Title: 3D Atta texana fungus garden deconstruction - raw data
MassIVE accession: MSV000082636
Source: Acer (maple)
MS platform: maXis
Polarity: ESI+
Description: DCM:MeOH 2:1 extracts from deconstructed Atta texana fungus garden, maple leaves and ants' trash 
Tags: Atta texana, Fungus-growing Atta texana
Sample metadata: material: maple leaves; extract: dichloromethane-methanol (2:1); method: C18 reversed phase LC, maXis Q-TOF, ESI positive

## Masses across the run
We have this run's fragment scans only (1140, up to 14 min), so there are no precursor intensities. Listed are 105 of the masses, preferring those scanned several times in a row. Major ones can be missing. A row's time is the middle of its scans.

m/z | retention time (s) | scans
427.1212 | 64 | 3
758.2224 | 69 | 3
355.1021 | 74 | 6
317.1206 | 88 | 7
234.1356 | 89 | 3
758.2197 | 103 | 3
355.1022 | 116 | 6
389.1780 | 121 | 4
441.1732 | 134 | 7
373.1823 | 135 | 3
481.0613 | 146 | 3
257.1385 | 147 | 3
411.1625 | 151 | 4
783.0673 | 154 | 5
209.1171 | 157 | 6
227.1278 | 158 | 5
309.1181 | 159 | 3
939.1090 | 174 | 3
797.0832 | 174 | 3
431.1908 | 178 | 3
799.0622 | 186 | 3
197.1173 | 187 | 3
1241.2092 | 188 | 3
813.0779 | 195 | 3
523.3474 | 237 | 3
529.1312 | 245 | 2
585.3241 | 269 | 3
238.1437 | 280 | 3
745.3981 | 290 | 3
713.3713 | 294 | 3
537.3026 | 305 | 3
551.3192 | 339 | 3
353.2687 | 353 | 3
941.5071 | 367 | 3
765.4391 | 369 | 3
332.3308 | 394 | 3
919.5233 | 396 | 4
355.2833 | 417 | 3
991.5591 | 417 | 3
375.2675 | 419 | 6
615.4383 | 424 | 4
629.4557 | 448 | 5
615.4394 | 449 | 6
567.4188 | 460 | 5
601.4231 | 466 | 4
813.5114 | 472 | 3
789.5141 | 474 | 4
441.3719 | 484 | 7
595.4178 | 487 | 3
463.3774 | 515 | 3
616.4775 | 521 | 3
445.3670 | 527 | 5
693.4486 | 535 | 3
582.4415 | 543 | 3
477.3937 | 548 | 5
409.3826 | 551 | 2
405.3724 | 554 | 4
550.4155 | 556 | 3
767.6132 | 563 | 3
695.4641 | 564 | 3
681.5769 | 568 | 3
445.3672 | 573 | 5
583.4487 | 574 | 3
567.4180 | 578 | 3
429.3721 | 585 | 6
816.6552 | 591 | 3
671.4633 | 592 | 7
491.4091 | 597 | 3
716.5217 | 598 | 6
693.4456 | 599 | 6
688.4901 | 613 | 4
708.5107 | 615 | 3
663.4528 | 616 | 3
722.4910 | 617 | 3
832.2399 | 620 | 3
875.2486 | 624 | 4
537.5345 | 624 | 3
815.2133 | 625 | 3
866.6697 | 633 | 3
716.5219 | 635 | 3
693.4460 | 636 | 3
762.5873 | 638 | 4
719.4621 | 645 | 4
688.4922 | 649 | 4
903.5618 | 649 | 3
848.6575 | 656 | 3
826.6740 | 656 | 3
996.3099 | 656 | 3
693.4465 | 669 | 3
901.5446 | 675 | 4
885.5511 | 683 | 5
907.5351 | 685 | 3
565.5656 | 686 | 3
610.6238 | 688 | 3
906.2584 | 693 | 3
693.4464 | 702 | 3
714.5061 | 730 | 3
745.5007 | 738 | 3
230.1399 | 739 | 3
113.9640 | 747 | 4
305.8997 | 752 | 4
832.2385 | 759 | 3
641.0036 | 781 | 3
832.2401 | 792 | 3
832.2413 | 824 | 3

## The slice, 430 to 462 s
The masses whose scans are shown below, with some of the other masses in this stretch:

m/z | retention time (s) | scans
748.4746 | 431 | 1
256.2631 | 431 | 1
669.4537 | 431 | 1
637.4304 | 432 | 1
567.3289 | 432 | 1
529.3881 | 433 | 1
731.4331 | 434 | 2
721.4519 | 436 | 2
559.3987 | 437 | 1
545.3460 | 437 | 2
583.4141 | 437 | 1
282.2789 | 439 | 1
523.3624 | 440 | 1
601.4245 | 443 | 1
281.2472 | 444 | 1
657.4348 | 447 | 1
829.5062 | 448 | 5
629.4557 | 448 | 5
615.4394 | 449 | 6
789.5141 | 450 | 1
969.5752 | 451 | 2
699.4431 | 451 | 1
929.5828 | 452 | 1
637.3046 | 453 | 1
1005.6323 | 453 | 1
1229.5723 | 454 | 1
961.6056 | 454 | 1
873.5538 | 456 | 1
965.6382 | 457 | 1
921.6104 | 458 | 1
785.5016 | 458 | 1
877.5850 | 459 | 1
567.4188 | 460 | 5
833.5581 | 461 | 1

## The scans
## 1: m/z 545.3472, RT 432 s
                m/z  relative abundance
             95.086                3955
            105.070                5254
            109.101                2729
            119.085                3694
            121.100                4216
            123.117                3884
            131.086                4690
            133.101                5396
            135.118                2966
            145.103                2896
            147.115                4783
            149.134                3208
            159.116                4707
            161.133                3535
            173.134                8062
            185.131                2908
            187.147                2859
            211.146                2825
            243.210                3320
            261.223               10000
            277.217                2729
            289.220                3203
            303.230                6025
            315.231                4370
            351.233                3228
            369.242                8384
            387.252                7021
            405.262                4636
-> Ion formula probably C32H49O7+. This ion alone may not settle the call. Confidence 0.81.
Assigned peaks: 95.086 = C7H11+ | 105.070 = C8H9+ | 109.101 = C8H13+ | 119.085 = C9H11+ | 123.117 = C9H15+ | 131.086 = C10H11+ | 133.101 = C10H13+ | 159.116 = C12H15+ | 161.133 = C12H17+ | 243.210 = C18H27+ | 277.217 = C18H29O2+ | 315.231 = C21H31O2+ | 351.233 = C24H31O2+ | 369.242 = C24H33O3+ | 387.252 = C24H35O4+ | 405.262 = C24H37O5+

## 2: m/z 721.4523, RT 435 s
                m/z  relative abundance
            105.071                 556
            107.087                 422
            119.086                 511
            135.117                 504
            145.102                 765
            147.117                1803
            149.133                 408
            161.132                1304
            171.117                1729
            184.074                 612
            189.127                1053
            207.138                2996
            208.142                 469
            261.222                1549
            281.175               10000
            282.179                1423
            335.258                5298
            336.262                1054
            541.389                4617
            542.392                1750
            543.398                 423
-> Mass differences fit C6H12O6 to 541.389. Small ions: 171.117 C13H15+, 161.132 C12H17+, 147.117 C11H15+, 145.102 C11H13+, 135.117 C10H15+, 119.086 C9H11+, 105.071 C8H9+. No formula scored well. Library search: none.

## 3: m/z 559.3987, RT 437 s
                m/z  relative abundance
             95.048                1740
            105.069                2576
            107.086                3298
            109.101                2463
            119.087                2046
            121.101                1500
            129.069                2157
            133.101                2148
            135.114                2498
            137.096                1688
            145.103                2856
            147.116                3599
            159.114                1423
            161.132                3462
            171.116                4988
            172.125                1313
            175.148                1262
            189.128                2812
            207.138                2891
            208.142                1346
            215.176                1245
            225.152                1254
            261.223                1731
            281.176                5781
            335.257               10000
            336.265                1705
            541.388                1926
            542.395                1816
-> Ion formula probably C34H55O6+. Confidence 0.72.
Assigned peaks: 105.069 = C8H9+ | 107.086 = C8H11+ | 109.101 = C8H13+ | 121.101 = C9H13+ | 133.101 = C10H13+ | 137.096 = C9H13O+ | 147.116 = C11H15+ | 171.116 = C13H15+ | 172.125 = C13H16+• | 175.148 = C13H19+ | 189.128 = C13H17O+ | 207.138 = C13H19O2+ | 261.223 = C18H29O+ | 281.176 = C16H25O4+ | 335.257 = C21H35O3+ | 336.265 = C21H36O3+• | 541.388 = C34H53O5+ | 542.395 = C34H54O5+•
Candidates for C34H54O6 [M+H]+, with the chance of each: C=C(CO)C1CCC2(COC(C)=O)CCC3(C)C(CCC4C5(C)CCC(O)C(C)(COC(C)=O)C5CCC43C)C12: 0.04 | ergosterol glucoside, CC(C)C(C)C=CC(C)C1CCC2C3=CC=C4CC(OC5OC(CO)C(O)C(O)C5O)CCC4(C)C3CCC21C: 0.03 | C=C(CO)C1CCC2(COC(C)=O)CCC3(C)C(CCC4C5(C)CCC(OC(C)=O)C(C)(CO)C5CCC43C)C12: 0.03 | other: 0.90

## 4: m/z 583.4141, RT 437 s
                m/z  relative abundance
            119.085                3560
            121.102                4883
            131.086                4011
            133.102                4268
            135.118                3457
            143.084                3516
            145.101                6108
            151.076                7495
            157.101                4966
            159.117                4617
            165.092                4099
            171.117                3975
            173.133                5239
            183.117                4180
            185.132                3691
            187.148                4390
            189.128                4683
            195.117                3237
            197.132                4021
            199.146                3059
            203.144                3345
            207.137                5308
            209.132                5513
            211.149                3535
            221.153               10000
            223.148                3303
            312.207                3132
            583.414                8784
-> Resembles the [M+H]+ spectrum of Zeaxanthin (CC(C=CC=C(C)C=CC1=C(C)CC(O)CC1(C)C)=CC=CC=C(C)C=CC=C(C)C=CC1=C(C)CC(O)CC1(C)C, m/z 569.4353); the precursor differs by +O -H2. Ion C40H55O3+, neutral C40H54O3. The formula is firmer than the structure.
Assigned peaks: 119.085 = C9H11+ | 121.102 = C9H13+ | 131.086 = C10H11+ | 133.102 = C10H13+ | 135.118 = C10H15+ | 145.101 = C11H13+ | 157.101 = C12H13+ | 159.117 = C12H15+ | 171.117 = C13H15+ | 173.133 = C13H17+ | 183.117 = C14H15+ | 187.148 = C14H19+ | 189.128 = C13H17O+ | 195.117 = C15H15+ | 197.132 = C15H17+ | 209.132 = C16H17+ | 211.149 = C16H19+ | 223.148 = C17H19+ | 583.414 = C40H55O3+ precursor

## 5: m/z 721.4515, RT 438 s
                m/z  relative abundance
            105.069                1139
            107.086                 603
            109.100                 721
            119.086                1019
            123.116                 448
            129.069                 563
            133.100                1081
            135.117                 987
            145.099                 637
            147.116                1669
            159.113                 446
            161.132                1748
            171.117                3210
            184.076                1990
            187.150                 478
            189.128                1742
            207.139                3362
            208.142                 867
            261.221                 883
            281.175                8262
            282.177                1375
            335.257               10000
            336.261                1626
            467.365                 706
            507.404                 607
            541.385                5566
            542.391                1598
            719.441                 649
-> Small ions: 171.117 C13H15+, 161.132 C12H17+, 147.116 C11H15+, 135.117 C10H15+, 119.086 C9H11+, 107.086 C8H11+. No formula scored well. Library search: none.

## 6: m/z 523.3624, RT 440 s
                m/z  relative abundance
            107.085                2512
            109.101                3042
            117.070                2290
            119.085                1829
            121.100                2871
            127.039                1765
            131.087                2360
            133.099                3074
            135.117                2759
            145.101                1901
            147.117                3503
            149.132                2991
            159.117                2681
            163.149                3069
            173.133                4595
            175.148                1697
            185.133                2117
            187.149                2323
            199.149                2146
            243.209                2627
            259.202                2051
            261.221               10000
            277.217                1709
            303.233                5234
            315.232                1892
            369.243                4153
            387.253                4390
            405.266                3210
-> Ion formula probably C30H51O7+. Confidence 0.78.
Assigned peaks: 107.085 = C8H11+ | 109.101 = C8H13+ | 117.070 = C9H9+ | 119.085 = C9H11+ | 127.039 = C6H7O3+ | 135.117 = C10H15+ | 145.101 = C11H13+ | 147.117 = C11H15+ | 149.132 = C11H17+ | 159.117 = C12H15+ | 163.149 = C12H19+ | 173.133 = C13H17+ | 175.148 = C13H19+ | 185.133 = C14H17+ | 187.149 = C14H19+ | 261.221 = C18H29O+ | 277.217 = C18H29O2+ | 303.233 = C20H31O2+ | 315.232 = C21H31O2+ | 405.266 = C24H37O5+

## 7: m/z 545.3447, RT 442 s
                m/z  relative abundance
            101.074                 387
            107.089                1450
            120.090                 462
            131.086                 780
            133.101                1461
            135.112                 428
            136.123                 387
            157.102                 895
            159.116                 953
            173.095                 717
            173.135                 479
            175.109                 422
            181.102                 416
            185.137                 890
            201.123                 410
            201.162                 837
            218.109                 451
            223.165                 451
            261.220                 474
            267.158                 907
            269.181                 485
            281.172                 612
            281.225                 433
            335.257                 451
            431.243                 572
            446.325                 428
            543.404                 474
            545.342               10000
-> Ion formula probably C30H50NaO7+. This ion alone may not settle the call. Confidence 0.75.
Assigned peaks: 131.086 = C10H11+ | 133.101 = C10H13+ | 157.102 = C12H13+ | 159.116 = C12H15+ | 173.095 = C10H14NaO+ | 181.102 = C14H13+ | 218.109 = C17H14+• | 267.158 = C13H24NaO4+ | 281.172 = C14H26NaO4+ | 335.257 = C19H36NaO3+ | 545.342 = C30H50NaO7+ precursor

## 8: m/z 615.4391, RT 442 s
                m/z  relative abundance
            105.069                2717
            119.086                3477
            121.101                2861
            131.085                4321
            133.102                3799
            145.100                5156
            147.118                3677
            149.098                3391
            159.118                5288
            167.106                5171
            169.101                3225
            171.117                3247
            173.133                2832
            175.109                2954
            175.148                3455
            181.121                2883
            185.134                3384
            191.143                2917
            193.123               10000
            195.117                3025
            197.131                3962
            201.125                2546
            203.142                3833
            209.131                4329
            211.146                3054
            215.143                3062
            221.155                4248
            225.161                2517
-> Ion formula C41H59O4+; adduct and structure open. A better scan would help confirm this. Confidence 0.93.
Assigned peaks: 105.069 = C8H9+ | 119.086 = C9H11+ | 121.101 = C9H13+ | 131.085 = C10H11+ | 145.100 = C11H13+ | 147.118 = C11H15+ | 159.118 = C12H15+ | 167.106 = C10H15O2+ | 169.101 = C13H13+ | 171.117 = C13H15+ | 173.133 = C13H17+ | 175.148 = C13H19+ | 191.143 = C13H19O+ | 193.123 = C12H17O2+ | 195.117 = C15H15+ | 215.143 = C15H19O+ | 221.155 = C14H21O2+

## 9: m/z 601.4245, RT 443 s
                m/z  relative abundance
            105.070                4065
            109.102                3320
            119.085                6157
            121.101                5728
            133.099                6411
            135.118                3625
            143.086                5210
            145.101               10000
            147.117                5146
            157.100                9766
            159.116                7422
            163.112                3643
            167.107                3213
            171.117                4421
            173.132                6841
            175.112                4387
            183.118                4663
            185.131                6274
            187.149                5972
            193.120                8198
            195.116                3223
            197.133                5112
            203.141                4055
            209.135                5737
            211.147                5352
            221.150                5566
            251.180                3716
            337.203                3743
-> Ion formula C40H57O4+; adduct and structure open. A better scan would help confirm this.

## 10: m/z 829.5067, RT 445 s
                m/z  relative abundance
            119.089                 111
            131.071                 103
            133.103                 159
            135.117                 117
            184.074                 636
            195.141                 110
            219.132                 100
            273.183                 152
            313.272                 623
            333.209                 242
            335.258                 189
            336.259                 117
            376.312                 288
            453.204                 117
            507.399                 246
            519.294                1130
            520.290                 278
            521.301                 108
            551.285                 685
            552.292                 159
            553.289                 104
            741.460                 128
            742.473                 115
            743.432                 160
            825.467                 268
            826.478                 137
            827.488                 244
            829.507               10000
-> Small ions: 135.117 C10H15+, 131.071 C6H11O3+. No formula scored well. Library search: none.

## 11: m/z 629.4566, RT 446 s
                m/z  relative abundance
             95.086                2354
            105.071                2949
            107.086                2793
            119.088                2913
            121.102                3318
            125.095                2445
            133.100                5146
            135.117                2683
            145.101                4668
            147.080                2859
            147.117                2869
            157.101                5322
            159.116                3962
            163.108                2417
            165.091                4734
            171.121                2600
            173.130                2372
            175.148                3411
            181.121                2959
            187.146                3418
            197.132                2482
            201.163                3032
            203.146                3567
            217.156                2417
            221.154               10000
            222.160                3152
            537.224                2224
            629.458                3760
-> Ion formula probably C42H61O4+. Confidence 0.59.
Assigned peaks: 95.086 = C7H11+ | 107.086 = C8H11+ | 121.102 = C9H13+ | 125.095 = C8H13O+ | 133.100 = C10H13+ | 135.117 = C10H15+ | 145.101 = C11H13+ | 147.117 = C11H15+ | 157.101 = C12H13+ | 165.091 = C10H13O2+ | 175.148 = C13H19+ | 197.132 = C15H17+ | 221.154 = C14H21O2+ | 629.458 = C42H61O4+ precursor

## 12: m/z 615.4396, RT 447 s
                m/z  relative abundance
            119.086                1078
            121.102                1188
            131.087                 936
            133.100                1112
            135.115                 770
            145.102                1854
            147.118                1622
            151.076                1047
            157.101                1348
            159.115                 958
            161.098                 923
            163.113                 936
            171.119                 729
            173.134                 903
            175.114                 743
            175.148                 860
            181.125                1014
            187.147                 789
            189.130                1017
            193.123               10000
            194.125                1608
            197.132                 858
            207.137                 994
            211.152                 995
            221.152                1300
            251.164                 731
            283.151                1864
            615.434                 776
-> Small ions: 163.113 C11H15O+, 157.101 C12H13+, 121.102 C9H13+, 119.086 C9H11+. No formula scored well. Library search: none.

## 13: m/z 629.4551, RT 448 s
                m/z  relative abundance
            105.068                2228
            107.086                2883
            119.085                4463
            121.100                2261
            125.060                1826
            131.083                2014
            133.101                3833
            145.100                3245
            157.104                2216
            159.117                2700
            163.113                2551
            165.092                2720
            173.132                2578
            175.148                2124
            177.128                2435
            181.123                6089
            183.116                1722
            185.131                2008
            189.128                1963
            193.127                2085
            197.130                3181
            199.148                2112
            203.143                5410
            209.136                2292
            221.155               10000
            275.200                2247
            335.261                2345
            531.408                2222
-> Ion formula probably C42H61O4+. Confidence 0.81.
Assigned peaks: 107.086 = C8H11+ | 119.085 = C9H11+ | 125.060 = C7H9O2+ | 133.101 = C10H13+ | 159.117 = C12H15+ | 165.092 = C10H13O2+ | 175.148 = C13H19+ | 177.128 = C12H17O+ | 181.123 = C11H17O2+ | 183.116 = C14H15+ | 189.128 = C13H17O+ | 199.148 = C15H19+ | 203.143 = C14H19O+ | 221.155 = C14H21O2+ | 275.200 = C18H27O2+

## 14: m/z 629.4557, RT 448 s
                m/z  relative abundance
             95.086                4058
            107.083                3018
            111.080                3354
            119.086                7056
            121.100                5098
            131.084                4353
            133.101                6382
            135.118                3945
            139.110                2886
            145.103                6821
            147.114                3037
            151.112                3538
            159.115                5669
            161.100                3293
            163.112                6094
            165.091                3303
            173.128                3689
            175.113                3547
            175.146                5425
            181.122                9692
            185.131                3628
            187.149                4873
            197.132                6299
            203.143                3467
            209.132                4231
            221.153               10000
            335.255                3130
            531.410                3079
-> Ion formula probably C42H61O4+. Confidence 0.81.
Assigned peaks: 95.086 = C7H11+ | 111.080 = C7H11O+ | 119.086 = C9H11+ | 133.101 = C10H13+ | 151.112 = C10H15O+ | 163.112 = C11H15O+ | 165.091 = C10H13O2+ | 175.113 = C12H15O+ | 181.122 = C11H17O2+ | 187.149 = C14H19+ | 203.143 = C14H19O+ | 209.132 = C16H17+ | 221.153 = C14H21O2+

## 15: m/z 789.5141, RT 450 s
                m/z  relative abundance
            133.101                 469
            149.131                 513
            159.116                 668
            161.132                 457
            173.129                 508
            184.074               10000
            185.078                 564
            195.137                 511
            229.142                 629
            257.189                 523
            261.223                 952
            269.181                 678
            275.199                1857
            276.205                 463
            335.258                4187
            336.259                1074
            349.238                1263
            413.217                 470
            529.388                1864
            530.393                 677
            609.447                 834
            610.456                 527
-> Small ions: 173.129 C8H17N2O2+, 159.116 C12H15+. No formula scored well. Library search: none.

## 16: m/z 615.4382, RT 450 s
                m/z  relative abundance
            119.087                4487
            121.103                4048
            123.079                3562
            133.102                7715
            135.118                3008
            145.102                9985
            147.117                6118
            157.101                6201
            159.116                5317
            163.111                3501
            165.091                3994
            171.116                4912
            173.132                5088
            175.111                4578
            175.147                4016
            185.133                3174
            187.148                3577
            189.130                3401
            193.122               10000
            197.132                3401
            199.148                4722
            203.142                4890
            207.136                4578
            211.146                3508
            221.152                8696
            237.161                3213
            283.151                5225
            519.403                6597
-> Ion formula probably C41H59O4+. Confidence 0.64.
Assigned peaks: 133.102 = C10H13+ | 135.118 = C10H15+ | 145.102 = C11H13+ | 147.117 = C11H15+ | 157.101 = C12H13+ | 159.116 = C12H15+ | 163.111 = C11H15O+ | 165.091 = C10H13O2+ | 173.132 = C13H17+ | 175.111 = C12H15O+ | 185.133 = C14H17+ | 187.148 = C14H19+ | 193.122 = C12H17O2+ | 197.132 = C15H17+ | 199.148 = C15H19+ | 203.142 = C14H19O+

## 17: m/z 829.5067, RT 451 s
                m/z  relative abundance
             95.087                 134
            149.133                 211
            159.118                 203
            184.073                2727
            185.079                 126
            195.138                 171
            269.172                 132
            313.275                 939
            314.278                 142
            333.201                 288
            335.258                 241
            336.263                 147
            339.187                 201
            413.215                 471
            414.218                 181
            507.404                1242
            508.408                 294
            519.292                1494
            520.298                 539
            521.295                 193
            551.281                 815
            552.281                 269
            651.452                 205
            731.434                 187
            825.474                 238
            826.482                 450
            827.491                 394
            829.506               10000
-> Small ions: 159.118 C12H15+, 149.133 C11H17+. No formula scored well. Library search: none.

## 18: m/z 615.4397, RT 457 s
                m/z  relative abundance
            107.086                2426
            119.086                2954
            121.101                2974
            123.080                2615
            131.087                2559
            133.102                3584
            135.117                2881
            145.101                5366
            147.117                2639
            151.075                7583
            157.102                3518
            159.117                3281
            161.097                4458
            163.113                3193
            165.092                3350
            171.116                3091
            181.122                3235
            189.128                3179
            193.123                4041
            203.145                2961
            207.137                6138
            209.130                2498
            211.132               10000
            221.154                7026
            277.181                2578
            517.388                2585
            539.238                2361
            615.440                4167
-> Ion formula C41H59O4+; adduct and structure open. Confidence 0.97.
Assigned peaks: 107.086 = C8H11+ | 119.086 = C9H11+ | 121.101 = C9H13+ | 123.080 = C8H11O+ | 131.087 = C10H11+ | 133.102 = C10H13+ | 135.117 = C10H15+ | 145.101 = C11H13+ | 147.117 = C11H15+ | 151.075 = C9H11O2+ | 157.102 = C12H13+ | 159.117 = C12H15+ | 165.092 = C10H13O2+ | 171.116 = C13H15+ | 181.122 = C11H17O2+ | 189.128 = C13H17O+ | 193.123 = C12H17O2+ | 207.137 = C13H19O2+ | 211.132 = C12H19O3+ | 221.154 = C14H21O2+ | 277.181 = C17H25O3+ | 615.440 = C41H59O4+ precursor

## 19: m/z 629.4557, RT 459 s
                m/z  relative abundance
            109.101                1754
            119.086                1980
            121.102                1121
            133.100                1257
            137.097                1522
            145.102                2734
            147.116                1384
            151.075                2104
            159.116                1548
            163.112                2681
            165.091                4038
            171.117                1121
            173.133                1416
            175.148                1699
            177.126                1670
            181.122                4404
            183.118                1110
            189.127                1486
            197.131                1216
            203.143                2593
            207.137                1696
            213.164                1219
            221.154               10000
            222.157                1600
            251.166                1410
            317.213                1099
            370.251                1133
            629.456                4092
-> Ion formula C42H61O4+; adduct and structure open. Confidence 0.93.
Assigned peaks: 109.101 = C8H13+ | 119.086 = C9H11+ | 121.102 = C9H13+ | 137.097 = C9H13O+ | 145.102 = C11H13+ | 147.116 = C11H15+ | 151.075 = C9H11O2+ | 159.116 = C12H15+ | 163.112 = C11H15O+ | 165.091 = C10H13O2+ | 171.117 = C13H15+ | 173.133 = C13H17+ | 175.148 = C13H19+ | 181.122 = C11H17O2+ | 189.127 = C13H17O+ | 203.143 = C14H19O+ | 213.164 = C16H21+ | 221.154 = C14H21O2+ | 370.251 = C24H34O3+• | 629.456 = C42H61O4+ precursor

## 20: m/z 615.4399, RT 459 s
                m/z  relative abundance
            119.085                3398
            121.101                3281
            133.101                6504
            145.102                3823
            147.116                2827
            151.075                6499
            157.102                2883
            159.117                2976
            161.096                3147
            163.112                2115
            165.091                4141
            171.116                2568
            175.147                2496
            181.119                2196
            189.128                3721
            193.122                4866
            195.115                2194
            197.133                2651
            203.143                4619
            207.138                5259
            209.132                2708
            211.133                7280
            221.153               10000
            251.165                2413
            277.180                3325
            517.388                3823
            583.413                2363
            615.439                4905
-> Ion formula C41H59O4+; adduct and structure open. Confidence 0.97.
Assigned peaks: 119.085 = C9H11+ | 121.101 = C9H13+ | 133.101 = C10H13+ | 145.102 = C11H13+ | 151.075 = C9H11O2+ | 157.102 = C12H13+ | 159.117 = C12H15+ | 161.096 = C11H13O+ | 163.112 = C11H15O+ | 165.091 = C10H13O2+ | 171.116 = C13H15+ | 175.147 = C13H19+ | 189.128 = C13H17O+ | 193.122 = C12H17O2+ | 197.133 = C15H17+ | 203.143 = C14H19O+ | 207.138 = C13H19O2+ | 211.133 = C12H19O3+ | 221.153 = C14H21O2+ | 251.165 = C15H23O3+ | 277.180 = C17H25O3+ | 583.413 = C40H55O3+ | 615.439 = C41H59O4+ precursor

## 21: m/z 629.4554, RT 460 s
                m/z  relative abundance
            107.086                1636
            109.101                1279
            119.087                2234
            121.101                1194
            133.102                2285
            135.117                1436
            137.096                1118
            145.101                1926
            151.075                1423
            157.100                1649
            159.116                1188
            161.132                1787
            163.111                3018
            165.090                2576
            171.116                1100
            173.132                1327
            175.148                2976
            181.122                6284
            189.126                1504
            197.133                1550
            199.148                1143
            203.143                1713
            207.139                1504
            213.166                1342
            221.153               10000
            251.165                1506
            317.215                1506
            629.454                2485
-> Ion formula C42H61O4+; adduct and structure open. Confidence 0.93.
Assigned peaks: 107.086 = C8H11+ | 109.101 = C8H13+ | 119.087 = C9H11+ | 121.101 = C9H13+ | 133.102 = C10H13+ | 135.117 = C10H15+ | 137.096 = C9H13O+ | 145.101 = C11H13+ | 151.075 = C9H11O2+ | 161.132 = C12H17+ | 163.111 = C11H15O+ | 165.090 = C10H13O2+ | 171.116 = C13H15+ | 173.132 = C13H17+ | 175.148 = C13H19+ | 181.122 = C11H17O2+ | 197.133 = C15H17+ | 199.148 = C15H19+ | 203.143 = C14H19O+ | 221.153 = C14H21O2+ | 251.165 = C15H23O3+ | 629.454 = C42H61O4+ precursor

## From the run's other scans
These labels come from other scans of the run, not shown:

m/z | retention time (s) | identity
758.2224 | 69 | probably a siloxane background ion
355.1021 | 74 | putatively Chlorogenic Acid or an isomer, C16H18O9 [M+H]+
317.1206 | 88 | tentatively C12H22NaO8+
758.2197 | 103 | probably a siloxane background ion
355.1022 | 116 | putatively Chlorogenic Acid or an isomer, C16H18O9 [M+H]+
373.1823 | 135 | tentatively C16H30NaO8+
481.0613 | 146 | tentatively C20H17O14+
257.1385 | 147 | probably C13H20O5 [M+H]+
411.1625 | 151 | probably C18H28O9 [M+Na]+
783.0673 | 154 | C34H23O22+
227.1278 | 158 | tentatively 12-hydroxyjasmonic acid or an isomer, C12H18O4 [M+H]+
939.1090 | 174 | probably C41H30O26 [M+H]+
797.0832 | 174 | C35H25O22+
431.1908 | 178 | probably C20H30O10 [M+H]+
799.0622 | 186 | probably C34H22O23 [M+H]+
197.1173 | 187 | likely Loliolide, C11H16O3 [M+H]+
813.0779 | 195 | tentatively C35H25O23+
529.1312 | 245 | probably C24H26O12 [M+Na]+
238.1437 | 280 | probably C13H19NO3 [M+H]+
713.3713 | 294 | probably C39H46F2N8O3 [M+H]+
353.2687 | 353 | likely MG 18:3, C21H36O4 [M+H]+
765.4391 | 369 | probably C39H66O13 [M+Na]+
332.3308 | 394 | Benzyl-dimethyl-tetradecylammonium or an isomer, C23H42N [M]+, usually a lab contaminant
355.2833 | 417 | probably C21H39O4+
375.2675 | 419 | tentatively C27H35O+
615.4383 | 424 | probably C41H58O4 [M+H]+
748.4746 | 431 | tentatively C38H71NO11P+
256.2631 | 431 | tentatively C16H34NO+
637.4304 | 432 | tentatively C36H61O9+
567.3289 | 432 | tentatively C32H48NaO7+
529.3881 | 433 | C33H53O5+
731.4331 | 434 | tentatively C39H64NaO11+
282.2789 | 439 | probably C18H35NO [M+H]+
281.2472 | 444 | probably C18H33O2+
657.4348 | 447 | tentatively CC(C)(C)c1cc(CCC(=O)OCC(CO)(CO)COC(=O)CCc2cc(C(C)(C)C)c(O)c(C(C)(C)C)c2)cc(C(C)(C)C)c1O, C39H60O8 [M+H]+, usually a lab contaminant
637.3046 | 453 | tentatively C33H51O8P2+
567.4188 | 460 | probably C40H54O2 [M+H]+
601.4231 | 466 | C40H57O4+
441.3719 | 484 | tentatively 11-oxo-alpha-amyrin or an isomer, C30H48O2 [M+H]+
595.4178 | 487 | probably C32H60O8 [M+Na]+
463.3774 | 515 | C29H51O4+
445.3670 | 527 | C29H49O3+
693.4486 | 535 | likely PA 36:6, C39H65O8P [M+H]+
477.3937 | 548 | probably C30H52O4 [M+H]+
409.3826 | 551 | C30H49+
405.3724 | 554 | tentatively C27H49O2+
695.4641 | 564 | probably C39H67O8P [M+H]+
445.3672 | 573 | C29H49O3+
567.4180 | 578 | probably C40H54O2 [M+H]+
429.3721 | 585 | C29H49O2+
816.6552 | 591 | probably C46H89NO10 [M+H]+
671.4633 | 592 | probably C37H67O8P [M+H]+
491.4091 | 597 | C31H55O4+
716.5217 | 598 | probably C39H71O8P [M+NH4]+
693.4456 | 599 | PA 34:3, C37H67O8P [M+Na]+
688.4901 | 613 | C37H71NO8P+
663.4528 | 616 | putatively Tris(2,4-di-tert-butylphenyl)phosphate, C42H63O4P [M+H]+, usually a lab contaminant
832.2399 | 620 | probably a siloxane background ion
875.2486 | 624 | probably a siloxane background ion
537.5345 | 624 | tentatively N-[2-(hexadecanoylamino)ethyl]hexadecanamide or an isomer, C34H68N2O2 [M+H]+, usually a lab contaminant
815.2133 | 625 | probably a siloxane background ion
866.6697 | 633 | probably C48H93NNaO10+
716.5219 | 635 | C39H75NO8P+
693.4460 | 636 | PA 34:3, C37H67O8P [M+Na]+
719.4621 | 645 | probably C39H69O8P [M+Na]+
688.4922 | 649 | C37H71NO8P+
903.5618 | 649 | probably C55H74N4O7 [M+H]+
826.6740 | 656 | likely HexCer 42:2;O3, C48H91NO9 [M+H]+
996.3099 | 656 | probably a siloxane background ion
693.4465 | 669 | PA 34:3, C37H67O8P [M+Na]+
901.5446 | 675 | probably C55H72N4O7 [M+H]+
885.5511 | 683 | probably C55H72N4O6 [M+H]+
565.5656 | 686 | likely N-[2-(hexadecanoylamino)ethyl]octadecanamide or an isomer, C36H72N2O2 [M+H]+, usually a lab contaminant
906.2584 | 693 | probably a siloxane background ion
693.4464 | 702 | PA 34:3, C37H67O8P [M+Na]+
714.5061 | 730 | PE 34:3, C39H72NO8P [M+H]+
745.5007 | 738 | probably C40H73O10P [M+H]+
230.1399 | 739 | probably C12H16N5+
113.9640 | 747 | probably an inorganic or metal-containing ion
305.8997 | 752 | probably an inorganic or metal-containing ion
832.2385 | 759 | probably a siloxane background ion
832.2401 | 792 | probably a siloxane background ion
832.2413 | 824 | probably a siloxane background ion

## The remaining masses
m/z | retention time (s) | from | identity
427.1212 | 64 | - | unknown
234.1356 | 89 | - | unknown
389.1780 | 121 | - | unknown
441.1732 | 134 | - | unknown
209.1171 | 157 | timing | probably [M+H-H2O]+ of the molecule that gives 227.1278 (tentatively 12-hydroxyjasmonic acid or an isomer)
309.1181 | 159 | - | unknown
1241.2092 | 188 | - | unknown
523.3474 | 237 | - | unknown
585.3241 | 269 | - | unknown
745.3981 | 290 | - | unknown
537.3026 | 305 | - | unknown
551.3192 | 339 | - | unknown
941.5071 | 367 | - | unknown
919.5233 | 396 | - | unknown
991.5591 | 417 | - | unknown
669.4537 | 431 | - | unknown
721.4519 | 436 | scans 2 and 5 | unknown
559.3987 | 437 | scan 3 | tentatively C34H55O6+
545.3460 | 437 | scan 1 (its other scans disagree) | tentatively C32H49O7+
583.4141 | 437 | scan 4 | probably C40H54O3 [M+H]+
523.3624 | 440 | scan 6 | tentatively C30H51O7+
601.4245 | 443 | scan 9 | probably C40H57O4+
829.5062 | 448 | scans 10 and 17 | unknown
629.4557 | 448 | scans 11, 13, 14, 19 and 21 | tentatively C42H61O4+
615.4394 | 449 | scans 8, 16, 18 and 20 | probably C41H59O4+
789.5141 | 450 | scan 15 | unknown
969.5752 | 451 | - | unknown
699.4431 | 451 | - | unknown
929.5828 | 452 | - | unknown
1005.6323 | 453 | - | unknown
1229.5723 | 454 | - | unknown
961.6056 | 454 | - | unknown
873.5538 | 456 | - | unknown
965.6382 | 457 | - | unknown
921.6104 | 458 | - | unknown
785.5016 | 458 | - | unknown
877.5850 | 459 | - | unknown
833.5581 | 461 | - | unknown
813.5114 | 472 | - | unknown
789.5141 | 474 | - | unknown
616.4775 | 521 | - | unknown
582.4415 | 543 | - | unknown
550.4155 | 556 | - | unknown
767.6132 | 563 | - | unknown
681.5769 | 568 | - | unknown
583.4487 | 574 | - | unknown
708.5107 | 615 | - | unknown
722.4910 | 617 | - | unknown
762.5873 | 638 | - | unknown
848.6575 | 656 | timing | probably [M+Na]+ of the molecule that gives 826.6740 (likely HexCer 42:2;O3)
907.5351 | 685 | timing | probably [M+Na]+ of the molecule that gives 885.5511 (C55H72N4O6)
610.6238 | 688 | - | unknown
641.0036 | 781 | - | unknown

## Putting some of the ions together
- At 158 s, 2 masses probably come from one molecule, tentatively 12-hydroxyjasmonic acid or an isomer (C12H18O4): 227.1278 [M+H]+ and 209.1171 [M+H-H2O]+.
- At 656 s, 2 masses probably come from one molecule, likely HexCer 42:2;O3 (C48H91NO9): 826.6740 [M+H]+ and 848.6575 [M+Na]+.
- At 683 s, 2 masses probably come from one molecule, C55H72N4O6: 885.5511 [M+H]+ and 907.5351 [M+Na]+.